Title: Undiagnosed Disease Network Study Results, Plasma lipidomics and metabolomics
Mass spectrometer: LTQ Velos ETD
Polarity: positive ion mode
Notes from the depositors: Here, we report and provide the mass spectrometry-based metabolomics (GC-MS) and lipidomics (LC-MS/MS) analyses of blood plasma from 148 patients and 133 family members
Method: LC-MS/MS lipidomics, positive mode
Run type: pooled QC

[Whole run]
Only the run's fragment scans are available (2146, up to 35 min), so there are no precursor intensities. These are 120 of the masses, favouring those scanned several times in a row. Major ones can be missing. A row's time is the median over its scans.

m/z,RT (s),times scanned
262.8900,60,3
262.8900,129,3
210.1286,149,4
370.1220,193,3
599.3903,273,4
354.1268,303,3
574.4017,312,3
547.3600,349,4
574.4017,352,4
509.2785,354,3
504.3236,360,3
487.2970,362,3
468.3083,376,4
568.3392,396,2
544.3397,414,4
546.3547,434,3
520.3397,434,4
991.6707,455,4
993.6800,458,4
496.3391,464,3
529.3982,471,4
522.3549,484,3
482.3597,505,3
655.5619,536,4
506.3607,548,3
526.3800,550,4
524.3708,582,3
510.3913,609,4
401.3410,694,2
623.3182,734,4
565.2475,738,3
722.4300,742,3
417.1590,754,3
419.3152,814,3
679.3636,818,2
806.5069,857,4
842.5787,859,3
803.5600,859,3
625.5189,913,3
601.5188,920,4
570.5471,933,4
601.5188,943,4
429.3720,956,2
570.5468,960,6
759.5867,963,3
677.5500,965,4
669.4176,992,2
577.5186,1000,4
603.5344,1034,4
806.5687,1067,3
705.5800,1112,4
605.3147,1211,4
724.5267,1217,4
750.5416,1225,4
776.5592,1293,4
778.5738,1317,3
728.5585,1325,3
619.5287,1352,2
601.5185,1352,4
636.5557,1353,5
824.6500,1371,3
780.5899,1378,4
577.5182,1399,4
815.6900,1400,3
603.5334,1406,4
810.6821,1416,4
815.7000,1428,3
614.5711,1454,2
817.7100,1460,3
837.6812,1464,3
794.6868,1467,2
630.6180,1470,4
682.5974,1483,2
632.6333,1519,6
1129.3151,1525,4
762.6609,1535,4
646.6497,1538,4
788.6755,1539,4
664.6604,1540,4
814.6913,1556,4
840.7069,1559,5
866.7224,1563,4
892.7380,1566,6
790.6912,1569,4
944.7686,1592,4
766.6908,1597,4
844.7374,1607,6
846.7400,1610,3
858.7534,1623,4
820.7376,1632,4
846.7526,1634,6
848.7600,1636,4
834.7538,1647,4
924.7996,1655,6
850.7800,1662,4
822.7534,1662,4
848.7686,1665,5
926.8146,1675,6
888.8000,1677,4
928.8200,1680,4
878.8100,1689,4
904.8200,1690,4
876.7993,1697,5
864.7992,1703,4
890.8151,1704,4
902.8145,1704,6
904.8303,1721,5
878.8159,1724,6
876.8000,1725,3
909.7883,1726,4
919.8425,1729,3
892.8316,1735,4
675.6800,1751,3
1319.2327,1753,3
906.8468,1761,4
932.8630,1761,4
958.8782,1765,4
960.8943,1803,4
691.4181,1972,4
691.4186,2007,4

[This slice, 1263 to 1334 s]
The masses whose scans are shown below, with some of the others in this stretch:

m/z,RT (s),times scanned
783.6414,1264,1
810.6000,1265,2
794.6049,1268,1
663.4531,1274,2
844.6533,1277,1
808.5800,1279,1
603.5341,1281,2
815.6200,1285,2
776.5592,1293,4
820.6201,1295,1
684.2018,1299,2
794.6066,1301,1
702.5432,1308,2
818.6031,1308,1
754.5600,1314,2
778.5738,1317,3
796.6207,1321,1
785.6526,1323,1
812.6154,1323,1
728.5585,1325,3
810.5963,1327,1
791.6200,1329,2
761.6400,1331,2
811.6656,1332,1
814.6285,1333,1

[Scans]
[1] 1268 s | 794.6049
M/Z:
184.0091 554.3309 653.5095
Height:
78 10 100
Ion formula probably C46H85NO7P+.

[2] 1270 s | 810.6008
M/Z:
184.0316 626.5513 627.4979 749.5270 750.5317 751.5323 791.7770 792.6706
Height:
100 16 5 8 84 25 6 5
A weak lead: PC 38:4, C46H84NO8P, [M+H]+. Estimated probability 0.64.
Peak formulas, by exact mass:
626.5513: C41H72NO3+

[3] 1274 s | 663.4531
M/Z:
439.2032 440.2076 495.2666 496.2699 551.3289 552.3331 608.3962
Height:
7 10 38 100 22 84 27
Likely Tris(2,4-di-tert-butylphenyl)phosphate, CC(C)(C)c1ccc(OP(=O)(Oc2ccc(C(C)(C)C)cc2C(C)(C)C)Oc2ccc(C(C)(C)C)cc2C(C)(C)C)c(C(C)(C)C)c1 (C42H63O4P, [M+H]+).

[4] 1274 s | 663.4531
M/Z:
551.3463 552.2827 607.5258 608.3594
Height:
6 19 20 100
Ion formula C42H64O4P+; adduct and structure open. This scan alone may not settle the call. Some main peaks are unassigned, so the spectrum may be mixed.

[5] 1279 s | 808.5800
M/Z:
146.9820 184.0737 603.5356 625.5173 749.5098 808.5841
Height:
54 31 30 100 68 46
Ion formula probably C44H84NNaO8P+. Estimated probability 0.64. Likely class: Glycerophospholipids.
Peak formulas, by exact mass:
146.9820: C2H5NaO4P+
749.5098: C41H75NaO8P+ loss of C3H9N
808.5841: C44H84NNaO8P+ precursor

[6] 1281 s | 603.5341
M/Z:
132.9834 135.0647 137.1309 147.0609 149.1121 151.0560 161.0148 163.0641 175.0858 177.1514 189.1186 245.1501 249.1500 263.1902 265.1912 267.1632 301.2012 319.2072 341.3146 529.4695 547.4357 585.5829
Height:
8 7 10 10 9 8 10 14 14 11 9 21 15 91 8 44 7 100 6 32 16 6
Ion formula probably C39H71O4+. This scan alone may not settle the call. Some main peaks are unassigned, so the spectrum may be mixed.

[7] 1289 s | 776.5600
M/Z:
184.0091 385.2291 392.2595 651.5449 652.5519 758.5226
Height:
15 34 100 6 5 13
Ion formula C45H79NO7P+; adduct and structure open. Estimated probability 0.96. Likely class: Glycerophospholipids. This scan alone may not settle the call.
Peak formulas, by exact mass:
392.2595: C26H34NO2+
758.5226: C45H75O7P+•

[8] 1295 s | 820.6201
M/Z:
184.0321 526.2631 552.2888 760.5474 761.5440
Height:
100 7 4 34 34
Probably PC O-40:6, C48H86NO7P, as [M+H]+. This scan alone may not settle the call. Estimated probability 0.75.

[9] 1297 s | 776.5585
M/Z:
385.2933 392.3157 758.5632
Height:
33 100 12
Ion formula C45H79NO7P+; adduct and structure open. Estimated probability 0.95. Likely class: Glycerophospholipids. This scan alone may not settle the call.
Peak formulas, by exact mass:
392.3157: C24H42NO3+

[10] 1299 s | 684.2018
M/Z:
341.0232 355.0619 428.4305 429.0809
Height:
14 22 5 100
Likely siloxane background ion. This scan alone may not settle the call. Estimated probability 0.93.

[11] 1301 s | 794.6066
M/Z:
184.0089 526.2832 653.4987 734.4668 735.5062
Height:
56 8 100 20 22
Ion formula probably C44H86NNaO7P+. This scan alone may not settle the call. Some main peaks are unassigned, so the spectrum may be mixed.

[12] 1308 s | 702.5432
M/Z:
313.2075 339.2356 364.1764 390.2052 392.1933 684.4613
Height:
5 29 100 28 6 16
Ion formula probably C39H77NO7P+.

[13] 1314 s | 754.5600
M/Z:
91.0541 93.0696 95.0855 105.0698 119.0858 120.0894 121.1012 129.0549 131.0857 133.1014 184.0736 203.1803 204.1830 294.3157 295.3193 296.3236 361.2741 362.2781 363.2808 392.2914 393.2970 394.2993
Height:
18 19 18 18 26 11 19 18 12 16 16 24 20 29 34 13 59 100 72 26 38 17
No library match. No confident formula. Low-mass fragments fit 133.1014 C10H13+, 131.0857 C10H11+, 129.0549 C6H9O3+, 121.1012 C9H13+, 119.0858 C9H11+, 105.0698 C8H9+, 95.0855 C7H11+, 93.0696 C7H9+, 91.0541 C7H7+. Possible markers: 91.0541 (benzyl or tropylium).

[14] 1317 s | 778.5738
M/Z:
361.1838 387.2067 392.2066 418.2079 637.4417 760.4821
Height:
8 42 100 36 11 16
Ion formula C45H81NO7P+; adduct and structure open. This scan alone may not settle the call.

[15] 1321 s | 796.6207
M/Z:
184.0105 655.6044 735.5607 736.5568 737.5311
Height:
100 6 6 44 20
Ion formula probably C46H87NO7P+. This scan alone may not settle the call. Some main peaks are unassigned, so the spectrum may be mixed.

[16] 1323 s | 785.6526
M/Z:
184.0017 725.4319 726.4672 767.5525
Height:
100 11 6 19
Probably SM 40:2;O2, C45H89N2O6P, as [M+H]+. This scan alone may not settle the call. Estimated probability 0.79.
Peak formulas, by exact mass:
184.0017: C3H7NO6P+

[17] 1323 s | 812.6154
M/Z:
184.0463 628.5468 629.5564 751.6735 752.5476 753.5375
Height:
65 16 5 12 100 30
Ion formula C46H87NO8P+; adduct and structure open. This scan alone may not settle the call.

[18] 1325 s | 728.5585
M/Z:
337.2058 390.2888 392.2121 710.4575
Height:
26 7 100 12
Ion formula C41H79NO7P+; adduct and structure open. This scan alone may not settle the call. Estimated probability 0.93.

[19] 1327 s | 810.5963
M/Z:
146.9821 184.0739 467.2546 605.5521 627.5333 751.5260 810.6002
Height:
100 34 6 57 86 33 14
Ion formula probably C44H86NNaO8P+. This scan alone may not settle the call. Estimated probability 0.89.
Peak formulas, by exact mass:
146.9821: C2H5NaO4P+
467.2546: C23H41NaO6P+
605.5521: C39H73O4+
751.5260: C41H77NaO8P+ loss of C3H9N
810.6002: C44H86NNaO8P+ precursor

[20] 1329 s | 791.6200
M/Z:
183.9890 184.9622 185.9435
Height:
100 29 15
Ion formula probably C47H84NO8+. The selected precursor is its M+1 isotope peak.

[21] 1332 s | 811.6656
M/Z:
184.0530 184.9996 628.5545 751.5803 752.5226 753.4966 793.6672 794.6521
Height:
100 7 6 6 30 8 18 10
Likely formula C47H91N2O6P ([M+H]+, ion C47H92N2O6P+). Estimated probability 0.78. Likely class: Sphingolipids. This scan alone may not settle the call.
Peak formulas, by exact mass:
184.9996: C7H6O4P+

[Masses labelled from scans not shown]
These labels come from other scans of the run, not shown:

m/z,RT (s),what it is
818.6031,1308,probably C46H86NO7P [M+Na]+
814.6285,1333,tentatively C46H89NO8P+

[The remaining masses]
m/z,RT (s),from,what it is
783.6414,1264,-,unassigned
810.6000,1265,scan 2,"tentatively PC 38:4, C46H84NO8P [M+H]+"
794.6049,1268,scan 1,tentatively C46H85NO7P+
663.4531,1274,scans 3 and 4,"likely Tris(2,4-di-tert-butylphenyl)phosphate, C42H63O4P [M+H]+, usually a lab contaminant"
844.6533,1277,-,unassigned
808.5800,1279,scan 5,tentatively C44H84NNaO8P+
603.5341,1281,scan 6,tentatively C39H71O4+ (the spectrum may be mixed)
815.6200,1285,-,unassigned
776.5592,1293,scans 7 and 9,probably C45H79NO7P+
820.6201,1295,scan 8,"likely PC O-40:6, C48H86NO7P [M+H]+"
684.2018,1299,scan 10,probably a siloxane background ion
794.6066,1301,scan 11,tentatively C44H86NNaO7P+ (the spectrum may be mixed)
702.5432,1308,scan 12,tentatively C39H77NO7P+
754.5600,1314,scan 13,unassigned
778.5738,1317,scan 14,probably C45H81NO7P+
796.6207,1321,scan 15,tentatively C46H87NO7P+ (the spectrum may be mixed)
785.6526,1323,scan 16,"likely SM 40:2;O2, C45H89N2O6P [M+H]+"
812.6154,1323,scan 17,probably C46H87NO8P+
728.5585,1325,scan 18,probably C41H79NO7P+
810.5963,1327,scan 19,tentatively C44H86NNaO8P+
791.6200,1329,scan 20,perhaps an isotope peak of C47H84NO8+
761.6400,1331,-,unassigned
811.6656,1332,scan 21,probably C47H91N2O6P [M+H]+